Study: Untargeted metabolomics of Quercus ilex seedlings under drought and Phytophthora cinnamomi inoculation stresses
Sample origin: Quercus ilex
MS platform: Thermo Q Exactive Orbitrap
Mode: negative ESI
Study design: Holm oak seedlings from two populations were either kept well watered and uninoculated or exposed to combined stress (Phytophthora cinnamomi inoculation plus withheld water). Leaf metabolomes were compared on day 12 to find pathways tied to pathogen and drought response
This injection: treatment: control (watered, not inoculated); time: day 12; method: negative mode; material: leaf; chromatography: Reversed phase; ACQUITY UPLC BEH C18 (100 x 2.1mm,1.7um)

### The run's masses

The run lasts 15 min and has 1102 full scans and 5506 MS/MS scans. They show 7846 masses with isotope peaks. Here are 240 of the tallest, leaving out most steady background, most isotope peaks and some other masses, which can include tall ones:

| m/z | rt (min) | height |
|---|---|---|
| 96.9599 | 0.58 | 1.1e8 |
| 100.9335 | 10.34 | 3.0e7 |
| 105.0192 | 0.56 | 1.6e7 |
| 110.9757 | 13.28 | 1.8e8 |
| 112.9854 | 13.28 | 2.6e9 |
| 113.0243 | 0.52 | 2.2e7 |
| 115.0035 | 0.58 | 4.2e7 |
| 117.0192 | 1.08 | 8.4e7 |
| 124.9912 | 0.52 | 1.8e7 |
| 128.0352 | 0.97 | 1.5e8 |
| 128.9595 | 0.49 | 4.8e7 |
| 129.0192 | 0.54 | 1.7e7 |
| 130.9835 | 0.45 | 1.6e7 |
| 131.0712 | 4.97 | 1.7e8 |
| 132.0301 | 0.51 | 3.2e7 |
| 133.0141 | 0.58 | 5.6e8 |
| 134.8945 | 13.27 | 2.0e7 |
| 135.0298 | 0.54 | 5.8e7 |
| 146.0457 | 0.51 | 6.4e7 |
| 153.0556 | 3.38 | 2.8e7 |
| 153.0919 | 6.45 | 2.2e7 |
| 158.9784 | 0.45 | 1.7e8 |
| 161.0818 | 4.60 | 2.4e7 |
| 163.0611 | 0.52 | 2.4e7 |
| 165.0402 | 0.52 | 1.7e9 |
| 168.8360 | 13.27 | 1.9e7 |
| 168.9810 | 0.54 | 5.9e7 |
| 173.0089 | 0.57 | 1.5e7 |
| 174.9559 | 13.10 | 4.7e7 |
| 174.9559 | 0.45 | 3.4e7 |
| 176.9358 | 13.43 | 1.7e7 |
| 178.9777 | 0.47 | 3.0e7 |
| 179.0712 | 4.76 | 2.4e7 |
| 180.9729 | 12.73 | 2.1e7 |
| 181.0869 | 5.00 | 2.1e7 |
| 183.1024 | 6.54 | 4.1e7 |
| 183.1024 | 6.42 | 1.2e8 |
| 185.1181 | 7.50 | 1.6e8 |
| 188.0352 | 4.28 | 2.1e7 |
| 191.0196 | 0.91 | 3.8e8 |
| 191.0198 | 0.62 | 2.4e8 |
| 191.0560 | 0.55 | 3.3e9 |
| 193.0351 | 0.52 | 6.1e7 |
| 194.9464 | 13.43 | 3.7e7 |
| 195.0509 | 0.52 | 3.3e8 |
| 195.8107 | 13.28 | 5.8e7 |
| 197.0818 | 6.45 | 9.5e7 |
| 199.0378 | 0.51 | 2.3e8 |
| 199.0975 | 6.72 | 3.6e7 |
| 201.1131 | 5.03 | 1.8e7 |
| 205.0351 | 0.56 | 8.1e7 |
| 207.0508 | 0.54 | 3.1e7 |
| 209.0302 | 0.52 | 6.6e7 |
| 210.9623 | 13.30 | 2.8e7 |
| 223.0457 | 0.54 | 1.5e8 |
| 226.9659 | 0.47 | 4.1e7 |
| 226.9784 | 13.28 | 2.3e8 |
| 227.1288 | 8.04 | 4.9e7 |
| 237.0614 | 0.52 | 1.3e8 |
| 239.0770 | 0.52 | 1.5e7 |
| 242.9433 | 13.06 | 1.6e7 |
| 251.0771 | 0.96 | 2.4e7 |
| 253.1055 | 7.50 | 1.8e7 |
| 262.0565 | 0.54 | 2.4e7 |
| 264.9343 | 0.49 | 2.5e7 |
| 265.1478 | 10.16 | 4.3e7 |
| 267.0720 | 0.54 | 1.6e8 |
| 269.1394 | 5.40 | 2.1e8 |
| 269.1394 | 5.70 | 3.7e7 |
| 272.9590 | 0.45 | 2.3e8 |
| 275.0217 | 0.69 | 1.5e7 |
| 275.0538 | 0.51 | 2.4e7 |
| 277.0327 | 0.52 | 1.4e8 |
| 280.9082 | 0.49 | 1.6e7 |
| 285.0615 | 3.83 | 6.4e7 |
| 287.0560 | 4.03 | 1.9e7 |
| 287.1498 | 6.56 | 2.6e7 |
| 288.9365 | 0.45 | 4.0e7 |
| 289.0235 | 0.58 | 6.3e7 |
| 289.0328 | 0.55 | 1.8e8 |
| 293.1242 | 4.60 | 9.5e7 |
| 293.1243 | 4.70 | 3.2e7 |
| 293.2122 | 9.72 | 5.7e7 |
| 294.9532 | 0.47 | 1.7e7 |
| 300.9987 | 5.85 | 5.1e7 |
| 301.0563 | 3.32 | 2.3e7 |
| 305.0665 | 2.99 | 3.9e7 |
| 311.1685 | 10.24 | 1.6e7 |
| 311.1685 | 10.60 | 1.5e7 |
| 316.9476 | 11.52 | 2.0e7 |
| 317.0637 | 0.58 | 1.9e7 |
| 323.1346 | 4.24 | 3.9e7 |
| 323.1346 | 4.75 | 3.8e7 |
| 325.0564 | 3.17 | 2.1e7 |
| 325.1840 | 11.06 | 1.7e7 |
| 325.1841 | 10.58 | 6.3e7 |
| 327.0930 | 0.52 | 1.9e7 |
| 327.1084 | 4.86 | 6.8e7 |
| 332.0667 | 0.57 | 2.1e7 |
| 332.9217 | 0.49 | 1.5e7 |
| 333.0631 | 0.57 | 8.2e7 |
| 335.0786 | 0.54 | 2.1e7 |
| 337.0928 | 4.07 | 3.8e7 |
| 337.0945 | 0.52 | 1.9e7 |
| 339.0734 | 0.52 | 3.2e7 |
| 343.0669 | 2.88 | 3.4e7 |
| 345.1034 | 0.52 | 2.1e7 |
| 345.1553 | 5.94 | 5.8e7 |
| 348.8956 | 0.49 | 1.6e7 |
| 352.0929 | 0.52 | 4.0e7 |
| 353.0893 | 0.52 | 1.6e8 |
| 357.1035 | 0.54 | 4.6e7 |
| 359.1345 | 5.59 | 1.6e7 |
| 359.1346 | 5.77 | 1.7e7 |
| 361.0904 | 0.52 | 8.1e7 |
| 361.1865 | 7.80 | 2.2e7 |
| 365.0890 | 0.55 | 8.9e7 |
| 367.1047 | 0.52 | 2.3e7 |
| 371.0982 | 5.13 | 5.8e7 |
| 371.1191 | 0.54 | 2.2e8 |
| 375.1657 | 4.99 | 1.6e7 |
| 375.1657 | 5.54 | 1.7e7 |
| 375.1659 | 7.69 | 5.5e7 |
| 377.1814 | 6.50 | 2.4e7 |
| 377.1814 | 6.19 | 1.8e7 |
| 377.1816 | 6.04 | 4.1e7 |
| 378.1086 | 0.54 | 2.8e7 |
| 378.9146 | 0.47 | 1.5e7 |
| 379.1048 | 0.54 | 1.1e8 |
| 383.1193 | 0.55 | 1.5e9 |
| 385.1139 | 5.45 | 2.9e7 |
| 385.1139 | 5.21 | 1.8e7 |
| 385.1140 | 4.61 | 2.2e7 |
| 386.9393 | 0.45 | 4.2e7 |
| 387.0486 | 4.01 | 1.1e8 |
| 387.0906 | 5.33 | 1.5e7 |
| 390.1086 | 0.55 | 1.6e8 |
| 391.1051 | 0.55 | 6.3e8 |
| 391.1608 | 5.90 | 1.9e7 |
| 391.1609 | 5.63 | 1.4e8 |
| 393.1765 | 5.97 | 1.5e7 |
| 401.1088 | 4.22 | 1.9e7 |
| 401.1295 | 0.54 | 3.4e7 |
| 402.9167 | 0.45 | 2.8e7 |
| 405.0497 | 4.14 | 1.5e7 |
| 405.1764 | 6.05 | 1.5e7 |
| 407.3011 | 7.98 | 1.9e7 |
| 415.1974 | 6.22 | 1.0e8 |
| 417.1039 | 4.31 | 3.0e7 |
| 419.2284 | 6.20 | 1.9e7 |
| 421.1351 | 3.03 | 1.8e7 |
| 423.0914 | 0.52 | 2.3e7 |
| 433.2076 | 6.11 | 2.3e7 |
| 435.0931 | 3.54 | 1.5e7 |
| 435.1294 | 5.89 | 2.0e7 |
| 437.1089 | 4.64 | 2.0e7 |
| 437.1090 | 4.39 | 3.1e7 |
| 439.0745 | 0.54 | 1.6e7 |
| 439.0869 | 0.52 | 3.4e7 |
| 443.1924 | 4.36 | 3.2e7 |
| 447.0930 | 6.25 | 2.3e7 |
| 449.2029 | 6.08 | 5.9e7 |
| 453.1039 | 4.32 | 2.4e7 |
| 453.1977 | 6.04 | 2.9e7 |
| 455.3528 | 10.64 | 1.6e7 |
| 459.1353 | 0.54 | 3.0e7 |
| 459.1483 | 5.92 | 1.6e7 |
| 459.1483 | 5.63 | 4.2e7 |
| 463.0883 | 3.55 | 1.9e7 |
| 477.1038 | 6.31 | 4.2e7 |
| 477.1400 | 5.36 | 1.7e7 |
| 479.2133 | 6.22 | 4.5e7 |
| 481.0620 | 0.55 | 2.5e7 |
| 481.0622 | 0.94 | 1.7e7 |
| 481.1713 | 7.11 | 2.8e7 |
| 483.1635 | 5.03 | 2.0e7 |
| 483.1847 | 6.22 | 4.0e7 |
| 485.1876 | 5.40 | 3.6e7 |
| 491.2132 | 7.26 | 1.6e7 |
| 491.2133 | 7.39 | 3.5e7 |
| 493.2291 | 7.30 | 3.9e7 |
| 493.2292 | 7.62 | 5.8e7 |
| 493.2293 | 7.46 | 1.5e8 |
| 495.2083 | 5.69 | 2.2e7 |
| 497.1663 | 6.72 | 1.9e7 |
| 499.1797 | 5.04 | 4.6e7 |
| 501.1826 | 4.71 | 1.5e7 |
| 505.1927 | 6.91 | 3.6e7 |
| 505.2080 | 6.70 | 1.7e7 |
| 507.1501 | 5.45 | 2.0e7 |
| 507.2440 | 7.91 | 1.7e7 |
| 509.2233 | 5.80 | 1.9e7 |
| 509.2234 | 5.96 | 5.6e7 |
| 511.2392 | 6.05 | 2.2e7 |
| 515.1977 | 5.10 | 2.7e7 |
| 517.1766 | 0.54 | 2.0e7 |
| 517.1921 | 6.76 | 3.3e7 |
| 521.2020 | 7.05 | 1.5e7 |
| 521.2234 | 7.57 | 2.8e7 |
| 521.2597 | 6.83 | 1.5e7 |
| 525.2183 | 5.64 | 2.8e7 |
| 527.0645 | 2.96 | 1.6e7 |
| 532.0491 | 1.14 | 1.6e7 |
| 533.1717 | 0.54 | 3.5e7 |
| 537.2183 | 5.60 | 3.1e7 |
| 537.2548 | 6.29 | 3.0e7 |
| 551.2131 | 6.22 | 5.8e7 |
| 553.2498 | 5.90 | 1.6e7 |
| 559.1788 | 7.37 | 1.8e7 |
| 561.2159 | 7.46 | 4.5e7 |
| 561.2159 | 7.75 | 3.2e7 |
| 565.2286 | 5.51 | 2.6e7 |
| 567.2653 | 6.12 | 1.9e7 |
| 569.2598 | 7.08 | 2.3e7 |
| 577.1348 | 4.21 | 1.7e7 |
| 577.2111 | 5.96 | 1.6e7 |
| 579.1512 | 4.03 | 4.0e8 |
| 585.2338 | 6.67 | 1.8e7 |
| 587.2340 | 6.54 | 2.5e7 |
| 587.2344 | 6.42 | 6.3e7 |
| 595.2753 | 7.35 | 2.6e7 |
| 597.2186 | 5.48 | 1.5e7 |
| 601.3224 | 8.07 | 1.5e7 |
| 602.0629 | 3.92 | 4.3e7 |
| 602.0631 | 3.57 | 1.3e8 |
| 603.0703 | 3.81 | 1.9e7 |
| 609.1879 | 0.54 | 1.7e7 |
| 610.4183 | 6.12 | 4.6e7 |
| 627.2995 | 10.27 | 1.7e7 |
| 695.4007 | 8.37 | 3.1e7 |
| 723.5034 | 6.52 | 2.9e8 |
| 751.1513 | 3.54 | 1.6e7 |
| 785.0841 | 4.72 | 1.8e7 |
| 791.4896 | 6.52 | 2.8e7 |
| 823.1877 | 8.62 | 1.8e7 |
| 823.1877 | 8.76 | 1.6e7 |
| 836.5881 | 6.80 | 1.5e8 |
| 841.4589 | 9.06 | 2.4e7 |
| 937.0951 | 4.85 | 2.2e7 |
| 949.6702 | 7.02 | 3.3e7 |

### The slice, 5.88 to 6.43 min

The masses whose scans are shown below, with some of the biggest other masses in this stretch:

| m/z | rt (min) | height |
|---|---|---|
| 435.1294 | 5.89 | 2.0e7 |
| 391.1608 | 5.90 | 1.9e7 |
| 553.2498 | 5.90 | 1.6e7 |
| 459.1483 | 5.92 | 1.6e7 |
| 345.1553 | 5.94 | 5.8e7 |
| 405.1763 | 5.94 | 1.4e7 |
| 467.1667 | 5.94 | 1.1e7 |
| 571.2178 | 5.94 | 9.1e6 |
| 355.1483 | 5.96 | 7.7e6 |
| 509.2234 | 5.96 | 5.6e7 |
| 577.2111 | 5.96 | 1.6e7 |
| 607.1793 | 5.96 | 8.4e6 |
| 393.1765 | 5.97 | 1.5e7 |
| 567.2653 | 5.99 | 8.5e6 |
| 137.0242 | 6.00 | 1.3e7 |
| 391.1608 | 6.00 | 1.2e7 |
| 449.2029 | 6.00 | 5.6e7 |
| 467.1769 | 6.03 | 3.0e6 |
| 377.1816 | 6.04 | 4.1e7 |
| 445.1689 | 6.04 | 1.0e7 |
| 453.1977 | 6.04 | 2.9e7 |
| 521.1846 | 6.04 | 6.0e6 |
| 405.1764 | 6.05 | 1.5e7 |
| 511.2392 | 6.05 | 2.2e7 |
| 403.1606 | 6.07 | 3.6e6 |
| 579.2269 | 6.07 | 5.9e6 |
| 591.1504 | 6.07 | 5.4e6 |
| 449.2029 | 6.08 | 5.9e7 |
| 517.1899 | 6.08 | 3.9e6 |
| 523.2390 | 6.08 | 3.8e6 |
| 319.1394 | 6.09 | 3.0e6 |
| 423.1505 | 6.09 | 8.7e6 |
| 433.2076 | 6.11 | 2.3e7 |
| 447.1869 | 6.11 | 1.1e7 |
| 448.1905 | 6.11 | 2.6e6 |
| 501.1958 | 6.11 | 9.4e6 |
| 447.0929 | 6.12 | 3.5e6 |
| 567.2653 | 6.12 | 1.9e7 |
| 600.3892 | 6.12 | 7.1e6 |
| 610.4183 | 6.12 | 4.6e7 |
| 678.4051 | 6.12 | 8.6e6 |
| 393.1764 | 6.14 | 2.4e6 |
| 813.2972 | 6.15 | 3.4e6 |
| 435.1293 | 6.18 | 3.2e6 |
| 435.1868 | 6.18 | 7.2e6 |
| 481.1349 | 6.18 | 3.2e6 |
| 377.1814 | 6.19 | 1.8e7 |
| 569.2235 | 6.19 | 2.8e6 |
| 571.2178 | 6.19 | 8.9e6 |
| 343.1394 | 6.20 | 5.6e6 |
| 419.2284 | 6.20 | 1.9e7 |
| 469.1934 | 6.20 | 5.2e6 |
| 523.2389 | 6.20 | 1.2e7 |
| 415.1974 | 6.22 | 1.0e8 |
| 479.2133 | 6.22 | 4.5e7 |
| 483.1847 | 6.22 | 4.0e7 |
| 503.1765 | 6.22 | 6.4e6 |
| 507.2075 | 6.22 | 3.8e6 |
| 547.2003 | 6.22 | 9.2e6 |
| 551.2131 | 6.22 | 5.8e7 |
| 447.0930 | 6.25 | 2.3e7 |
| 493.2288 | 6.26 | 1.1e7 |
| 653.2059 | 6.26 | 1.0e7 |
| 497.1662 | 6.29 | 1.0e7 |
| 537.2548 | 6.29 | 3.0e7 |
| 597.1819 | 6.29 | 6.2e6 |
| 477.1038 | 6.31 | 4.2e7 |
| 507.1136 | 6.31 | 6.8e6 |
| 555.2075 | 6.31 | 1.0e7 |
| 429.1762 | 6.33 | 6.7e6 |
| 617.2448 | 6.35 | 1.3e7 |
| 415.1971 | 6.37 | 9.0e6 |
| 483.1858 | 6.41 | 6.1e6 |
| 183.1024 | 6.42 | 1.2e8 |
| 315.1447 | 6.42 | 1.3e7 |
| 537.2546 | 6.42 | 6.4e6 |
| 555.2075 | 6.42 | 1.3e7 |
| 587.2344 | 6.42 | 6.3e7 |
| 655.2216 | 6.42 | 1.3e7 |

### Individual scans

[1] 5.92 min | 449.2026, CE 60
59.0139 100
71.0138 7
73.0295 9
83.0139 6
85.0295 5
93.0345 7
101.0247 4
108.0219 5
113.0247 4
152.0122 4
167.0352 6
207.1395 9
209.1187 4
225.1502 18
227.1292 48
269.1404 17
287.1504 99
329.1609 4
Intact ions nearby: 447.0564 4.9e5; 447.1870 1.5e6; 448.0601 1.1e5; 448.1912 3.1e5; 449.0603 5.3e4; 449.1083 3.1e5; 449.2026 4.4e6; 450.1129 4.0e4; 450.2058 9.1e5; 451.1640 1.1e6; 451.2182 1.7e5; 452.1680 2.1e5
Likely formula C20H34O11 ([M-H]-, ion C20H33O11-).
Assigned peaks:
- 59.0139 = C2H3O2-
- 71.0138 = C3H3O2-
- 73.0295 = C3H5O2-
- 83.0139 = C4H3O2-
- 85.0295 = C4H5O2-
- 93.0345 = C6H5O-
- 101.0247 = C4H5O3-
- 167.0352 = C8H7O4-
- 207.1395 = C13H19O2-
- 209.1187 = C12H17O3-
- 225.1502 = C13H21O3-
- 227.1292 = C12H19O4-
- 269.1404 = C14H21O5-
- 287.1504 = C14H23O6-

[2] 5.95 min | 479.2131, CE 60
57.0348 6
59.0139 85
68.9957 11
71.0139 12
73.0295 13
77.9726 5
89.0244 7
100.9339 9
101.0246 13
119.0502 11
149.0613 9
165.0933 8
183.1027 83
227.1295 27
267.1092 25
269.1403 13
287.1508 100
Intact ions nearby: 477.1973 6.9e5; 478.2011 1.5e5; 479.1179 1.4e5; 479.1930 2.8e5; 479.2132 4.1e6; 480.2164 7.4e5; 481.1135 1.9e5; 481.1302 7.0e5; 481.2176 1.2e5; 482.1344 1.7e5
Composition C21H35O12-; not identified further.
Assigned peaks:
- 57.0348 = C3H5O-
- 59.0139 = C2H3O2-
- 71.0139 = C3H3O2-
- 73.0295 = C3H5O2-
- 89.0244 = C3H5O3-
- 101.0246 = C4H5O3-
- 119.0502 = C8H7O-
- 149.0613 = C9H9O2-
- 183.1027 = C10H15O3-
- 227.1295 = C12H19O4-
- 267.1092 = C10H19O8-
- 269.1403 = C14H21O5-
- 287.1508 = C14H23O6-

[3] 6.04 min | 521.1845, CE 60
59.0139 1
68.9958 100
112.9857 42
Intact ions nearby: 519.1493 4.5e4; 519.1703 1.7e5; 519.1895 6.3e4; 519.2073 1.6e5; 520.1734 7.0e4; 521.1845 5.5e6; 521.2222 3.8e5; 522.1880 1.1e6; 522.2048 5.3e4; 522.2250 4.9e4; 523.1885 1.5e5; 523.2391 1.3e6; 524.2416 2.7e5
Composition C20H34NaO14-; not identified further. This ion alone may not settle the call.
Assigned peaks:
- 68.9958 = CH2NaO2-
- 112.9857 = C2H2NaO4-

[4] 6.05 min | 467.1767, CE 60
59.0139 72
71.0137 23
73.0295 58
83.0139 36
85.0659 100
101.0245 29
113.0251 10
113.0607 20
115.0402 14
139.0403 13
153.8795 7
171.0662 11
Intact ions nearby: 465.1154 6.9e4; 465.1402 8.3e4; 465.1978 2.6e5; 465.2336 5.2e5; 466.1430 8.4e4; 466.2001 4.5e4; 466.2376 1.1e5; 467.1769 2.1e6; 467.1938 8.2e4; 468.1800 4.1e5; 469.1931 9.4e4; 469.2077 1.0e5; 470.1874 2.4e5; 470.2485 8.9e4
Composition C19H31O13-; not identified further.
Assigned peaks:
- 59.0139 = C2H3O2-
- 71.0137 = C3H3O2-
- 73.0295 = C3H5O2-
- 83.0139 = C4H3O2-
- 85.0659 = C5H9O-
- 101.0245 = C4H5O3-
- 113.0251 = C5H5O3-
- 113.0607 = C6H9O2-
- 115.0402 = C5H7O3-
- 139.0403 = C7H7O3-
- 171.0662 = C8H11O4-

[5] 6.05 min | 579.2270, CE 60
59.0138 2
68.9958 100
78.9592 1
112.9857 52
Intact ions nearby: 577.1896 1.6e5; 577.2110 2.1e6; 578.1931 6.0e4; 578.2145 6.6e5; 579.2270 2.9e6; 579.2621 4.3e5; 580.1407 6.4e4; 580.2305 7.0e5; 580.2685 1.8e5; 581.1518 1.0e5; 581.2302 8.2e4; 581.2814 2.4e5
Likely formula C22H40O13 ([M-H+HCOONa]-, ion C23H40NaO15-). This ion alone may not settle the call.
Assigned peaks:
- 68.9958 = CH2NaO2-
- 112.9857 = C2H2NaO4-

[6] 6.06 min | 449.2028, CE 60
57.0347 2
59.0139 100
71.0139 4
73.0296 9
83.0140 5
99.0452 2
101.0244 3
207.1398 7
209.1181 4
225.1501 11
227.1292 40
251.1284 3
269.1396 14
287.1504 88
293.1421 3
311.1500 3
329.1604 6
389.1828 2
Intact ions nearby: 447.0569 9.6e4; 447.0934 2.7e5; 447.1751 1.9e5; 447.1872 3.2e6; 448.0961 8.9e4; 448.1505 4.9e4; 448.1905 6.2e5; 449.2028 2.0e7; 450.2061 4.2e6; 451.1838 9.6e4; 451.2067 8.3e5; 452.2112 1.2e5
Likely formula C20H34O11 ([M-H]-, ion C20H33O11-).
Assigned peaks:
- 59.0139 = C2H3O2-
- 73.0296 = C3H5O2-
- 83.0140 = C4H3O2-
- 207.1398 = C13H19O2-
- 225.1501 = C13H21O3-
- 227.1292 = C12H19O4-
- 269.1396 = C14H21O5-
- 287.1504 = C14H23O6-
- 329.1604 = C16H25O7-

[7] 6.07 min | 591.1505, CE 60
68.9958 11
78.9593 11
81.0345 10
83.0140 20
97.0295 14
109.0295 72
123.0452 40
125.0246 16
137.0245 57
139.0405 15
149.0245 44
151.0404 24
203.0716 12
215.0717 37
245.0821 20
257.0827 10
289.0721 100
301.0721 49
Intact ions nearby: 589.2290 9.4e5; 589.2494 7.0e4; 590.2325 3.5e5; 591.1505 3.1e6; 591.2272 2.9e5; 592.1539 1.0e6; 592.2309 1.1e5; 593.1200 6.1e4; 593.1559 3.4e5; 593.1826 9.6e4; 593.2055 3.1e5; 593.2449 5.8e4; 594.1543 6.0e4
Composition C31H27O12-; not identified further. Likely class: Flavonoids.
Assigned peaks:
- 81.0345 = C5H5O-
- 83.0140 = C4H3O2-
- 97.0295 = C5H5O2-
- 109.0295 = C6H5O2-
- 123.0452 = C7H7O2-
- 125.0246 = C6H5O3-
- 137.0245 = C7H5O3-
- 139.0405 = C7H7O3-
- 149.0245 = C8H5O3-
- 151.0404 = C8H7O3-
- 203.0716 = C12H11O3-
- 215.0717 = C13H11O3-
- 245.0821 = C14H13O4-
- 257.0827 = C15H13O4-
- 289.0721 = C15H13O6-
- 301.0721 = C16H13O6-

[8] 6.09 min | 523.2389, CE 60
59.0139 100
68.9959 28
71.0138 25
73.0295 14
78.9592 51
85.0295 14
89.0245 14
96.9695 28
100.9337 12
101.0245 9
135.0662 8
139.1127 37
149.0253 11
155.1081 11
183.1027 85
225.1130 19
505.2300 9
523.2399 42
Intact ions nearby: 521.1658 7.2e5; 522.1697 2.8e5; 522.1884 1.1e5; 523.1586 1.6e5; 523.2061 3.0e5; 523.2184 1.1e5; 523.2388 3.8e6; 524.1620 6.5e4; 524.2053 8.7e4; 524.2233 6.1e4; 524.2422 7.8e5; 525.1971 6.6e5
Likely formula C23H40O13 ([M-H]-, ion C23H39O13-).
Assigned peaks:
- 59.0139 = C2H3O2-
- 71.0138 = C3H3O2-
- 73.0295 = C3H5O2-
- 85.0295 = C4H5O2-
- 89.0245 = C3H5O3-
- 101.0245 = C4H5O3-
- 135.0662 = C5H11O4-
- 139.1127 = C9H15O-
- 149.0253 = C8H5O3-
- 155.1081 = C9H15O2-
- 183.1027 = C10H15O3-
- 225.1130 = C12H17O4-
- 505.2300 = C23H37O12-
- 523.2399 = precursor

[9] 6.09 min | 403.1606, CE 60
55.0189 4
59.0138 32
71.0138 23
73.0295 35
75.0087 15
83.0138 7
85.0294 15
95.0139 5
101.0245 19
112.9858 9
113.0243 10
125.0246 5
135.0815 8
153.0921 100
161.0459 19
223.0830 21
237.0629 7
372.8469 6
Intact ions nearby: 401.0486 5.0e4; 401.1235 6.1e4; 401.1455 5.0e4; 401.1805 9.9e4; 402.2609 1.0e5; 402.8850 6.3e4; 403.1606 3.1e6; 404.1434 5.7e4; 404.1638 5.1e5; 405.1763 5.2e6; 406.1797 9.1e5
Composition C18H27O10-; not identified further.
Assigned peaks:
- 55.0189 = C3H3O-
- 59.0138 = C2H3O2-
- 71.0138 = C3H3O2-
- 73.0295 = C3H5O2-
- 75.0087 = C2H3O3-
- 83.0138 = C4H3O2-
- 85.0294 = C4H5O2-
- 95.0139 = C5H3O2-
- 101.0245 = C4H5O3-
- 113.0243 = C5H5O3-
- 125.0246 = C6H5O3-
- 135.0815 = C9H11O-
- 153.0921 = C9H13O2-
- 161.0459 = C6H9O5-
- 223.0830 = C8H15O7-

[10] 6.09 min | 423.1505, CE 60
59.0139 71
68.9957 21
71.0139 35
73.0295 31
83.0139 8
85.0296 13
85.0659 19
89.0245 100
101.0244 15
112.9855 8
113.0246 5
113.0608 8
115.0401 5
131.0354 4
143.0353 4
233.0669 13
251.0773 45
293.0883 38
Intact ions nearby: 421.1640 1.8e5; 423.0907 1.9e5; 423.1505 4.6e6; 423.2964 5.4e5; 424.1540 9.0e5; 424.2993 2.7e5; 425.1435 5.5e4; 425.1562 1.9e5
Composition C17H27O12-; not identified further.
Assigned peaks:
- 59.0139 = C2H3O2-
- 71.0139 = C3H3O2-
- 73.0295 = C3H5O2-
- 83.0139 = C4H3O2-
- 85.0296 = C4H5O2-
- 85.0659 = C5H9O-
- 89.0245 = C3H5O3-
- 101.0244 = C4H5O3-
- 113.0246 = C5H5O3-
- 113.0608 = C6H9O2-
- 115.0401 = C5H7O3-
- 131.0354 = C5H7O4-
- 233.0669 = C9H13O7-
- 251.0773 = C9H15O8-
- 293.0883 = C11H17O9-

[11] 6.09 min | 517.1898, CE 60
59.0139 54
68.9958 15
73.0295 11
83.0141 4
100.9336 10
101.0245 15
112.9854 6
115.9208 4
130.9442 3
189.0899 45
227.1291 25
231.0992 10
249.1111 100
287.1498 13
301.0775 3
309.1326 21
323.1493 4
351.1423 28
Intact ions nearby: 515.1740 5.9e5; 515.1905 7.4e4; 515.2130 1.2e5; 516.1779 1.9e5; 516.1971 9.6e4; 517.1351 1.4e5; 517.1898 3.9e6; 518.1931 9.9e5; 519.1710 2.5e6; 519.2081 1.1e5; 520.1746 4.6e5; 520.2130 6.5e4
Elutes with scan 6, and together they fit one molecule, C20H34O11, as [M-H]- there and [M-H+HCOONa]- here. That would make the ion C21H34NaO13-.
Assigned peaks:
- 59.0139 = C2H3O2-
- 68.9958 = CH2NaO2-
- 73.0295 = C3H5O2-
- 101.0245 = C4H5O3-
- 112.9854 = C2H2NaO4-
- 189.0899 = C10H14NaO2-
- 227.1291 = C12H19O4-
- 249.1111 = C12H18NaO4-
- 287.1498 = C14H23O6-
- 309.1326 = C14H22NaO6-
- 351.1423 = C16H24NaO7-

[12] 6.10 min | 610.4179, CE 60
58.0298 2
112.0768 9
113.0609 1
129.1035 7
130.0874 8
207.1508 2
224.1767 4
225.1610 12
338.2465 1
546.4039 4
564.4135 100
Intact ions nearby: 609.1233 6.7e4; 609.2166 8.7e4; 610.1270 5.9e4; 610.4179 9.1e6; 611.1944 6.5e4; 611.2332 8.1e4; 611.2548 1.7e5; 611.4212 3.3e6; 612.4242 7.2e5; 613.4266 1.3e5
Ion formula probably C31H56N5O7-.
Assigned peaks:
- 112.0768 = C6H10NO-
- 129.1035 = C6H13N2O-
- 130.0874 = C6H12NO2-
- 224.1767 = C12H22N3O-
- 225.1610 = C12H21N2O2-
- 546.4039 = C30H52N5O4-
- 564.4135 = C30H54N5O5-

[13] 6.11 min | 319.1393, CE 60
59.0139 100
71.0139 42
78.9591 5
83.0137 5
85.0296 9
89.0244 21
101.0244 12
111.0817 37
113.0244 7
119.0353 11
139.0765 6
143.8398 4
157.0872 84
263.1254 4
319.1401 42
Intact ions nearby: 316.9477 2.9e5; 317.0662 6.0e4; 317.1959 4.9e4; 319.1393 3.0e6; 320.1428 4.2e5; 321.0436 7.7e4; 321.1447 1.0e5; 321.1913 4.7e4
Likely formula C14H24O8 ([M-H]-, ion C14H23O8-).
Candidates for C14H24O8 [M-H]-, with the chance of each:
- O=C(O)C(OC1OC(CO)C(O)C(O)C1O)C1CCCCC1 (in silico): 0.09
- C=CCCCCC(OC1OC(CO)C(O)C(O)C1O)C(=O)O (in silico): 0.03
- none of these: 0.88
Assigned peaks:
- 59.0139 = C2H3O2-
- 71.0139 = C3H3O2-
- 83.0137 = C4H3O2-
- 85.0296 = C4H5O2-
- 89.0244 = C3H5O3-
- 101.0244 = C4H5O3-
- 111.0817 = C7H11O-
- 113.0244 = C5H5O3-
- 119.0353 = C4H7O4-
- 139.0765 = C8H11O2-
- 157.0872 = C8H13O3-
- 319.1401 = precursor

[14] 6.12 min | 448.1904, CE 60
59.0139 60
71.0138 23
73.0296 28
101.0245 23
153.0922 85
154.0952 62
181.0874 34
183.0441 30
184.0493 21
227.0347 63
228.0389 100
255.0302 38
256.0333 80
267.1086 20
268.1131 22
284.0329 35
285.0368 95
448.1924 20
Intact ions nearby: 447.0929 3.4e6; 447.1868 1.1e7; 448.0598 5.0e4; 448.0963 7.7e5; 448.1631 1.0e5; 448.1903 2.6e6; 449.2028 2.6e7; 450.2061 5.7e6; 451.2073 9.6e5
Fragments with one fitting formula: 153.0922 C9H13O2-, 101.0245 C4H5O3-, 73.0296 C3H5O2-, 71.0138 C3H3O2-, 59.0139 C2H3O2-. No formula scored well. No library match.

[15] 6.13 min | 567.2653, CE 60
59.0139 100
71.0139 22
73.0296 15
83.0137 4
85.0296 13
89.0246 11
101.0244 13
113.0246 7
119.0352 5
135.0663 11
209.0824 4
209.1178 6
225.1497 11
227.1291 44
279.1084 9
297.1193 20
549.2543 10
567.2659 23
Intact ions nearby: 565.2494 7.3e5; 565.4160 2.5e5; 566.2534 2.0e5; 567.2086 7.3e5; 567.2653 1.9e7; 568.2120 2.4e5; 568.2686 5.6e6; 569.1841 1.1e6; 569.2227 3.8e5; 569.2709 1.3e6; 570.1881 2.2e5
Composition C25H43O14-; not identified further.
Assigned peaks:
- 59.0139 = C2H3O2-
- 71.0139 = C3H3O2-
- 73.0296 = C3H5O2-
- 85.0296 = C4H5O2-
- 89.0246 = C3H5O3-
- 101.0244 = C4H5O3-
- 113.0246 = C5H5O3-
- 119.0352 = C4H7O4-
- 135.0663 = C5H11O4-
- 209.1178 = C12H17O3-
- 225.1497 = C13H21O3-
- 227.1291 = C12H19O4-
- 279.1084 = C11H19O8-
- 297.1193 = C11H21O9-
- 549.2543 = C25H41O13-
- 567.2659 = precursor

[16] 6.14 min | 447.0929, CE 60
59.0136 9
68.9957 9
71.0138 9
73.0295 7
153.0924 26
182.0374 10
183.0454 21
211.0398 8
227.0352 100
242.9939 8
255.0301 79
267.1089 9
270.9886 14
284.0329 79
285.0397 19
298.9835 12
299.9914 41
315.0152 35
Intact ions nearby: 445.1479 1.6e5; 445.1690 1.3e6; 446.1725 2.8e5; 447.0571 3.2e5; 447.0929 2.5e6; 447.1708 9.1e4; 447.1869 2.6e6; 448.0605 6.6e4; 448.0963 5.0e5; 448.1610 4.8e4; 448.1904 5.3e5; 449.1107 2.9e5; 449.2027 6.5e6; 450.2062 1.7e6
Formula C21H20O11, ion [M-H]-. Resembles Kaempferol-3-O-glucoside (O=c1c(OC2OC(CO)C(O)C(O)C2O)c(-c2ccc(O)cc2)oc2cc(O)cc(O)c12) but not peak for peak; possibly an isomer.
Assigned peaks:
- 183.0454 = C12H7O2-
- 211.0398 = C13H7O3-
- 227.0352 = C13H7O4-
- 284.0329 = C15H8O6-•
- 285.0397 = C15H9O6-

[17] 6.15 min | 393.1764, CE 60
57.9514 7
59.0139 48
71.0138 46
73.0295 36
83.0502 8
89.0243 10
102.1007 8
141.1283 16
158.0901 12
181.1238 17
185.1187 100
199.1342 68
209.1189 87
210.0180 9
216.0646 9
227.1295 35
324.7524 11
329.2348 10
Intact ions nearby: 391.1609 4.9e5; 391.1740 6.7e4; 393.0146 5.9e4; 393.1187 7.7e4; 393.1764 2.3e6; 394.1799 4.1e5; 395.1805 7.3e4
Ion formula probably C17H29O10-.
Assigned peaks:
- 59.0139 = C2H3O2-
- 71.0138 = C3H3O2-
- 73.0295 = C3H5O2-
- 83.0502 = C5H7O-
- 89.0243 = C3H5O3-
- 141.1283 = C9H17O-
- 181.1238 = C11H17O2-
- 185.1187 = C10H17O3-
- 199.1342 = C11H19O3-
- 209.1189 = C12H17O3-
- 227.1295 = C12H19O4-

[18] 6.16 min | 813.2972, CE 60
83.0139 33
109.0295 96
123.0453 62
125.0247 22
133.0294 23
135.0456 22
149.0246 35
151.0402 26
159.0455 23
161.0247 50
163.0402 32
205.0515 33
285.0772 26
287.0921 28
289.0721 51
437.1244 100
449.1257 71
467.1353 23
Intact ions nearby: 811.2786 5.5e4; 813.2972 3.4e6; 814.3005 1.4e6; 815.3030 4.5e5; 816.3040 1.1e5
Fragments with one fitting formula: 125.0247 C6H5O3-, 123.0453 C7H7O2-, 109.0295 C6H5O2-, 83.0139 C4H3O2-. No formula scored well. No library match.

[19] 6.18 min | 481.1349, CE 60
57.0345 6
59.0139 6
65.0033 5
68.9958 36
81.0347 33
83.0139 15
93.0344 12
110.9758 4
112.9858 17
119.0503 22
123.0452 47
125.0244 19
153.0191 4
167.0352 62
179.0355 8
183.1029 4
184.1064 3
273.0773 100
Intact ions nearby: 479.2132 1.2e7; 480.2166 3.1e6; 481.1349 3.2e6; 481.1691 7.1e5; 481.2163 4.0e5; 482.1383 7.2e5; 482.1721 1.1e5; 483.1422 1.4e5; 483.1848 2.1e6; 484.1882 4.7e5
C21H24O10, [M+HCOO]-: Phloridzin or an isomer (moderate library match). O=C(CCc1ccc(O)cc1)c1c(O)cc(O)cc1OC1OC(CO)C(O)C(O)C1O.
Assigned peaks:
- 81.0347 = C5H5O-
- 83.0139 = C4H3O2-
- 93.0344 = C6H5O-
- 119.0503 = C8H7O-
- 123.0452 = C7H7O2-
- 125.0244 = C6H5O3-
- 167.0352 = C8H7O4-
- 179.0355 = C9H7O4-
- 273.0773 = C15H13O5-

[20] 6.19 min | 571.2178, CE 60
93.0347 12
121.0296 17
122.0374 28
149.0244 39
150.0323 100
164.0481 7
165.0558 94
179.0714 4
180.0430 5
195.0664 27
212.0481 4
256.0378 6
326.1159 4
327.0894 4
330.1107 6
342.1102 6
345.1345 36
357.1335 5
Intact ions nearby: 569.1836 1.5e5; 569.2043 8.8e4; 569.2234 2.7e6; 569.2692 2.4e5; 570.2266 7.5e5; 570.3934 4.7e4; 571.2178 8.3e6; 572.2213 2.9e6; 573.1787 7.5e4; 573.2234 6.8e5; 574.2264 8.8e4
Likely formula C30H36O11 ([M-H]-, ion C30H35O11-).
Assigned peaks:
- 93.0347 = C6H5O-
- 121.0296 = C7H5O2-
- 122.0374 = C7H6O2-•
- 149.0244 = C8H5O3-
- 150.0323 = C8H6O3-•
- 165.0558 = C9H9O3-
- 195.0664 = C10H11O4-
- 345.1345 = C19H21O6-
- 357.1335 = C20H21O6-

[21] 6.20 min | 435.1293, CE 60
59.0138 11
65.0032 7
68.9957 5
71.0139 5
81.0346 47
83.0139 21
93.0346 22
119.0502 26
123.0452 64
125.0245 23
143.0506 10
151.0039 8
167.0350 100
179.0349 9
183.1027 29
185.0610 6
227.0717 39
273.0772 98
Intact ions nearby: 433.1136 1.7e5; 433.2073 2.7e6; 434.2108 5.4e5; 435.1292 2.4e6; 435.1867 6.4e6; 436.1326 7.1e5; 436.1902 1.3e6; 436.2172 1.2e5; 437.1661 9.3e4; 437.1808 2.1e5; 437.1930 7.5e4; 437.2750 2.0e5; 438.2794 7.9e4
Appears at about the same time as scan 19, and together they fit one molecule, C21H24O10, as [M+HCOO]- there and [M-H]- here. [M-H]- of C21H24O10. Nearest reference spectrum Phloridzin, O=C(CCc1ccc(O)cc1)c1c(O)cc(O)cc1OC1OC(CO)C(O)C(O)C1O; the fit is partial, so an isomer is as likely. Class: Phenylpropanoids and polyketides > Flavonoids.
Assigned peaks:
- 59.0138 = C2H3O2-
- 65.0032 = C4HO-
- 81.0346 = C5H5O-
- 83.0139 = C4H3O2-
- 93.0346 = C6H5O-
- 119.0502 = C8H7O-
- 123.0452 = C7H7O2-
- 125.0245 = C6H5O3-
- 143.0506 = C10H7O-
- 167.0350 = C8H7O4-
- 179.0349 = C9H7O4-
- 273.0772 = C15H13O5-

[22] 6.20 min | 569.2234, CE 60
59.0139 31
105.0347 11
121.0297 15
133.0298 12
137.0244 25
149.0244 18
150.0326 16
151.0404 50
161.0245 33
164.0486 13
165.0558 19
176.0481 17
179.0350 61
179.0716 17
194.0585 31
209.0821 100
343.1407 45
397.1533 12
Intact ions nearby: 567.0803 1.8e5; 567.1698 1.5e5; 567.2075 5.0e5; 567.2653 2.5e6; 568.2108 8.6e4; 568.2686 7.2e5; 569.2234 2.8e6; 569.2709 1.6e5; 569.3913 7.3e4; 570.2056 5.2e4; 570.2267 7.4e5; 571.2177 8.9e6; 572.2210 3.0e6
Composition C27H37O13-; not identified further.
Assigned peaks:
- 59.0139 = C2H3O2-
- 105.0347 = C7H5O-
- 121.0297 = C7H5O2-
- 133.0298 = C8H5O2-
- 137.0244 = C7H5O3-
- 149.0244 = C8H5O3-
- 150.0326 = C8H6O3-•
- 151.0404 = C8H7O3-
- 161.0245 = C9H5O3-
- 164.0486 = C9H8O3-•
- 165.0558 = C9H9O3-
- 176.0481 = C10H8O3-•
- 179.0350 = C9H7O4-
- 179.0716 = C10H11O3-
- 194.0585 = C10H10O4-•
- 209.0821 = C11H13O4-
- 343.1407 = C16H23O8-

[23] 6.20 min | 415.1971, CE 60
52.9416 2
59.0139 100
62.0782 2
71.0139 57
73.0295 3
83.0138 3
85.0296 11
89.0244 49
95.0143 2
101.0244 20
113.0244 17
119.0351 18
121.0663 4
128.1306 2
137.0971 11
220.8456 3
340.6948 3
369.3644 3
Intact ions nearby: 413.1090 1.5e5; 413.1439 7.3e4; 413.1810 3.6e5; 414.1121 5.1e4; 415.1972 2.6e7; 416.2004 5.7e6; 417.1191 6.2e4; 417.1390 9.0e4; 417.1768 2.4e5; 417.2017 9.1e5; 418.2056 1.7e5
Likely formula C20H32O9 ([M-H]-, ion C20H31O9-).
Assigned peaks:
- 59.0139 = C2H3O2-
- 71.0139 = C3H3O2-
- 85.0296 = C4H5O2-
- 89.0244 = C3H5O3-
- 101.0244 = C4H5O3-
- 113.0244 = C5H5O3-
- 119.0351 = C4H7O4-
- 121.0663 = C8H9O-
- 137.0971 = C9H13O-

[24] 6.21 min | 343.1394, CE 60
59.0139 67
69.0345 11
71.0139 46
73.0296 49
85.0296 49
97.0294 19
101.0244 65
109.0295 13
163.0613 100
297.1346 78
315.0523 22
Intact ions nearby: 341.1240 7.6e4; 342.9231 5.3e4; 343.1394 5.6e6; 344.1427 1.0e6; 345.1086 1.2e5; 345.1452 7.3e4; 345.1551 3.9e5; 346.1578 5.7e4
Composition C16H23O8-; not identified further.
Assigned peaks:
- 59.0139 = C2H3O2-
- 69.0345 = C4H5O-
- 71.0139 = C3H3O2-
- 73.0296 = C3H5O2-
- 85.0296 = C4H5O2-
- 97.0294 = C5H5O2-
- 101.0244 = C4H5O3-
- 109.0295 = C6H5O2-
- 163.0613 = C6H11O5-
- 297.1346 = C15H21O6-

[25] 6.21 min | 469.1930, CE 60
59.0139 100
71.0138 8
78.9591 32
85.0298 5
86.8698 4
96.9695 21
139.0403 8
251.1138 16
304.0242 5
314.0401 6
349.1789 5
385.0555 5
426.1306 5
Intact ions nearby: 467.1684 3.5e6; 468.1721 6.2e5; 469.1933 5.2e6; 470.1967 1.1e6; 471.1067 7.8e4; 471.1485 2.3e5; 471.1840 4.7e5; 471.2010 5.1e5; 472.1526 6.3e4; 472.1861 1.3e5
Fragments with one fitting formula: 139.0403 C7H7O3-, 85.0298 C4H5O2-, 71.0138 C3H3O2-, 59.0139 C2H3O2-. No formula scored well. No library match.

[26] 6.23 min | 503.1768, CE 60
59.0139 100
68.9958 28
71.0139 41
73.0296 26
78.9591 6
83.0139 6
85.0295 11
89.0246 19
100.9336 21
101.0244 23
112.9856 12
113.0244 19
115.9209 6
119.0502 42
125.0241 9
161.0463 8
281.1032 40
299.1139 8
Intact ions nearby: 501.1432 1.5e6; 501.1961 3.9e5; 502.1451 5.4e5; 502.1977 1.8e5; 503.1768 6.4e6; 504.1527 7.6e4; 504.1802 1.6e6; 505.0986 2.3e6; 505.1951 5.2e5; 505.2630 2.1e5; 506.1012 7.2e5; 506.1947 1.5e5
Composition C22H31O13-; not identified further.
Assigned peaks:
- 59.0139 = C2H3O2-
- 71.0139 = C3H3O2-
- 73.0296 = C3H5O2-
- 83.0139 = C4H3O2-
- 85.0295 = C4H5O2-
- 89.0246 = C3H5O3-
- 101.0244 = C4H5O3-
- 113.0244 = C5H5O3-
- 119.0502 = C8H7O-
- 125.0241 = C6H5O3-
- 161.0463 = C6H9O5-
- 281.1032 = C14H17O6-
- 299.1139 = C14H19O7-

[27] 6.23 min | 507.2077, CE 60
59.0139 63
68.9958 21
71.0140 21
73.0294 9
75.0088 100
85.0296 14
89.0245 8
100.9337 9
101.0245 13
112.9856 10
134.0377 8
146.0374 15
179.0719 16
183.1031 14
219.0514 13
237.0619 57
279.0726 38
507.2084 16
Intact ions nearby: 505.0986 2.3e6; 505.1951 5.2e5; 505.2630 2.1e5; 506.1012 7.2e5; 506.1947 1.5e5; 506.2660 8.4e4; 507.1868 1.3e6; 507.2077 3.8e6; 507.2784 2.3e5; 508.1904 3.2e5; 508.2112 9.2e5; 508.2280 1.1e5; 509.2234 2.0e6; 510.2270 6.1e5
Ion formula probably C22H35O13-.
Assigned peaks:
- 59.0139 = C2H3O2-
- 71.0140 = C3H3O2-
- 73.0294 = C3H5O2-
- 75.0088 = C2H3O3-
- 85.0296 = C4H5O2-
- 89.0245 = C3H5O3-
- 101.0245 = C4H5O3-
- 146.0374 = C9H6O2-•
- 179.0719 = C10H11O3-
- 183.1031 = C10H15O3-
- 219.0514 = C8H11O7-
- 237.0619 = C8H13O8-
- 279.0726 = C10H15O9-
- 507.2084 = precursor

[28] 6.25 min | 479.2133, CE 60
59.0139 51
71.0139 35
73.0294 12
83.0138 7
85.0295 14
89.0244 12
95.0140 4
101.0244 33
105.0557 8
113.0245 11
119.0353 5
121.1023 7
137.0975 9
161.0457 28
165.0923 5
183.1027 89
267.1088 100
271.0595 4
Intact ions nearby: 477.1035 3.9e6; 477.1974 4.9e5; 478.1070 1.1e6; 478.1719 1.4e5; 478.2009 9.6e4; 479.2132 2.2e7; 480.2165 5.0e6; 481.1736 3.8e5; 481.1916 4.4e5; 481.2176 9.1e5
Composition C21H35O12-; not identified further.
Assigned peaks:
- 59.0139 = C2H3O2-
- 71.0139 = C3H3O2-
- 73.0294 = C3H5O2-
- 83.0138 = C4H3O2-
- 85.0295 = C4H5O2-
- 89.0244 = C3H5O3-
- 95.0140 = C5H3O2-
- 101.0244 = C4H5O3-
- 105.0557 = C4H9O3-
- 113.0245 = C5H5O3-
- 119.0353 = C4H7O4-
- 121.1023 = C9H13-
- 137.0975 = C9H13O-
- 161.0457 = C6H9O5-
- 165.0923 = C10H13O2-
- 183.1027 = C10H15O3-
- 267.1088 = C10H19O8-

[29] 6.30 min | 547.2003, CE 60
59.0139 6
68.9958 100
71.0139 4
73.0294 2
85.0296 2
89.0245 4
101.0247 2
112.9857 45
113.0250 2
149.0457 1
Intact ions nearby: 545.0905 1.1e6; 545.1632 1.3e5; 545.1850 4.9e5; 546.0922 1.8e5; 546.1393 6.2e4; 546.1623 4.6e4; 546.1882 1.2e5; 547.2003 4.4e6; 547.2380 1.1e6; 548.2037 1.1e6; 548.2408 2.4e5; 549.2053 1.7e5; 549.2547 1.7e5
Composition C22H36NaO14-; not identified further. This ion alone may not settle the call.
Assigned peaks:
- 59.0139 = C2H3O2-
- 68.9958 = CH2NaO2-
- 71.0139 = C3H3O2-
- 89.0245 = C3H5O3-
- 112.9857 = C2H2NaO4-

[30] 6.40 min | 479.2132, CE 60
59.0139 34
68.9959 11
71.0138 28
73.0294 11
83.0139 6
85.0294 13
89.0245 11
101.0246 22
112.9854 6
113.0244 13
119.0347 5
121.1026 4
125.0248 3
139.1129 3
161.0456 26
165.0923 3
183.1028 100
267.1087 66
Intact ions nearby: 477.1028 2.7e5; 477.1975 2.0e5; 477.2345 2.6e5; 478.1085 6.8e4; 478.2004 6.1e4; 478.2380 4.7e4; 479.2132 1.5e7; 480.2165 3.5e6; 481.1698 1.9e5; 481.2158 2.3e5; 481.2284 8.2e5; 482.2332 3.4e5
Composition C21H35O12-; not identified further.
Assigned peaks:
- 59.0139 = C2H3O2-
- 71.0138 = C3H3O2-
- 73.0294 = C3H5O2-
- 83.0139 = C4H3O2-
- 85.0294 = C4H5O2-
- 89.0245 = C3H5O3-
- 101.0246 = C4H5O3-
- 113.0244 = C5H5O3-
- 119.0347 = C4H7O4-
- 161.0456 = C6H9O5-
- 183.1028 = C10H15O3-
- 267.1087 = C10H19O8-

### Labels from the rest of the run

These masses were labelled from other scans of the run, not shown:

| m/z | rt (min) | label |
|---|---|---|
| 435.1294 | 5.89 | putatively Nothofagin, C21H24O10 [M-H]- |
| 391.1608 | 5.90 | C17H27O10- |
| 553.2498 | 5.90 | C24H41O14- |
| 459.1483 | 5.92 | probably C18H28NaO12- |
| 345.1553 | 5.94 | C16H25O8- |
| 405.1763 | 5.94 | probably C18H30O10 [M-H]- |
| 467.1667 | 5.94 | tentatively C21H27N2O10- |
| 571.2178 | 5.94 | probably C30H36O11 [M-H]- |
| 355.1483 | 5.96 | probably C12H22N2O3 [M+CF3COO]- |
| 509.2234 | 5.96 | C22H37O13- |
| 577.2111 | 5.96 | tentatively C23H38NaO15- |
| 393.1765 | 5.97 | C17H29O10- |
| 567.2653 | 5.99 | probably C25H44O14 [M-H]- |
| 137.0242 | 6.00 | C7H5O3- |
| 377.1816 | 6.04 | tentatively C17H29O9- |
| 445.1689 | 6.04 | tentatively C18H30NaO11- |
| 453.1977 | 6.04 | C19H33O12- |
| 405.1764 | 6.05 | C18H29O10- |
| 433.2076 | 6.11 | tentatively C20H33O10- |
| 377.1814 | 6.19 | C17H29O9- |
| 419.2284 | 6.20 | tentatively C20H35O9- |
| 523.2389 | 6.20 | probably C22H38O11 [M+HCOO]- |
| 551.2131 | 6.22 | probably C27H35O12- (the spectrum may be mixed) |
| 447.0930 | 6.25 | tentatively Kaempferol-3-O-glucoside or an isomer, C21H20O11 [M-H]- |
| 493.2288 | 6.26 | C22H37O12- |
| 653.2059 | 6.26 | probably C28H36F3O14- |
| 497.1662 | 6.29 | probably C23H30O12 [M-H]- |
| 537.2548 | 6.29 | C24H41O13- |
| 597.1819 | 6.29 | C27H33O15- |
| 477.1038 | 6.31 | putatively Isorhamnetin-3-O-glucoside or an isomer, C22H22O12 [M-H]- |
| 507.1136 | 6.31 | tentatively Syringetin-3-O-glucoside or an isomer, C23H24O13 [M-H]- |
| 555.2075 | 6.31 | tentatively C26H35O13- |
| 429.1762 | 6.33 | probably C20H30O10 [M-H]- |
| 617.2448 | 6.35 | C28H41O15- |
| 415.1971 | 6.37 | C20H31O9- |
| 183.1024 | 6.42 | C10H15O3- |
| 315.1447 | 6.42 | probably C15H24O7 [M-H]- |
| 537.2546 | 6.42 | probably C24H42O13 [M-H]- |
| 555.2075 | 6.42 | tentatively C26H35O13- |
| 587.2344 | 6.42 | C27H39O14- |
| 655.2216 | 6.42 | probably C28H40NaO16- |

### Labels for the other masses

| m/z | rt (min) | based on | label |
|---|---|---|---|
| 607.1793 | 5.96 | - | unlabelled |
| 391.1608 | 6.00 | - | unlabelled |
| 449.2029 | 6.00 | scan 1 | probably C20H34O11 [M-H]- |
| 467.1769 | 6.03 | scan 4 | C19H31O13- |
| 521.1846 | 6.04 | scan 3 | probably C20H34NaO14- |
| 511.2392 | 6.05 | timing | probably [M-H]- of the molecule that gives 579.2269 (C22H40O13) |
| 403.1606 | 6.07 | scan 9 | C18H27O10- |
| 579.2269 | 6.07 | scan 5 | probably C22H40O13 [M-H+HCOONa]- |
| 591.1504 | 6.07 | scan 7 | C31H27O12- |
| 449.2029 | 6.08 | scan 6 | probably C20H34O11 [M-H]- |
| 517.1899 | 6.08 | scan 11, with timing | probably [M-H+HCOONa]- of the molecule that gives 449.2029 (C20H34O11) |
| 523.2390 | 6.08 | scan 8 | probably C23H40O13 [M-H]- |
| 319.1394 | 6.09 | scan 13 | probably C14H24O8 [M-H]- |
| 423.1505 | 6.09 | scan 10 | C17H27O12- |
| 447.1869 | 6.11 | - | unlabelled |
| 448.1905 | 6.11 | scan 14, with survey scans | probably an isotope peak of 447.1869 |
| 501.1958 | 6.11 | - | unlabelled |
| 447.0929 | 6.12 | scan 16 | tentatively Kaempferol-3-O-glucoside or an isomer, C21H20O11 [M-H]- |
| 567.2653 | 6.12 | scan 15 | C25H43O14- |
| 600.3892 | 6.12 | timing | probably [M+Cl]- of the molecule that gives 610.4183 (tentatively C30H55N5O5) |
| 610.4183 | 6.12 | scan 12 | tentatively C31H56N5O7-, which with 600.3892 and 678.4051 fits [M+HCOO]- of C30H55N5O5 |
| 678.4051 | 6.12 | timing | probably [M+HCOO+HCOONa]- of the molecule that gives 610.4183 (tentatively C30H55N5O5) |
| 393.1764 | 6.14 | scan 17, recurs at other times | tentatively C17H29O10- (perhaps background, or a peak's tail) |
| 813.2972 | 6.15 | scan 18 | unlabelled |
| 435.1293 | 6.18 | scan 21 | tentatively Phloridzin or an isomer, C21H24O10 [M-H]- |
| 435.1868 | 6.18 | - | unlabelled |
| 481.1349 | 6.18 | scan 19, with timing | probably [M+HCOO]- of the molecule that gives 435.1293 (tentatively Phloridzin or an isomer) |
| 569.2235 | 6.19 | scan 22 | C27H37O13- |
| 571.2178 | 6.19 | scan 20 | probably C30H36O11 [M-H]- |
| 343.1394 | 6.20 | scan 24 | C16H23O8- |
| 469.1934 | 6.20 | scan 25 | unlabelled |
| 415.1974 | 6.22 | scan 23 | probably C20H32O9 [M-H]- |
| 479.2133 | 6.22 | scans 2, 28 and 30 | C21H35O12- |
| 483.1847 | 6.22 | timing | probably [M-H+HCOONa]- of the molecule that gives 415.1974 (C20H32O9) |
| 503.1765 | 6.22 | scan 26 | C22H31O13- |
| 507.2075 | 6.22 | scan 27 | tentatively C22H35O13- |
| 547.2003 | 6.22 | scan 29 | probably C22H36NaO14- |
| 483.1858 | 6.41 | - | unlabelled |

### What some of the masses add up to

- At 6.07 min, 2 masses probably come from one molecule, C22H40O13: 579.2269 [M-H+HCOONa]- and 511.2392 [M-H]-.
- At 6.08 min, 2 masses probably come from one molecule, C20H34O11: 449.2029 [M-H]- and 517.1899 [M-H+HCOONa]-.
- At 6.12 min, 3 masses probably come from one molecule, C30H55N5O5: 610.4183 [M+HCOO]-, 600.3892 [M+Cl]- and 678.4051 [M+HCOO+HCOONa]-.
- At 6.18 min, 2 masses probably come from one molecule, tentatively Phloridzin or an isomer (C21H24O10): 435.1293 [M-H]- and 481.1349 [M+HCOO]-.
- At 6.22 min, 2 masses probably come from one molecule, C20H32O9: 415.1974 [M-H]- and 483.1847 [M-H+HCOONa]-.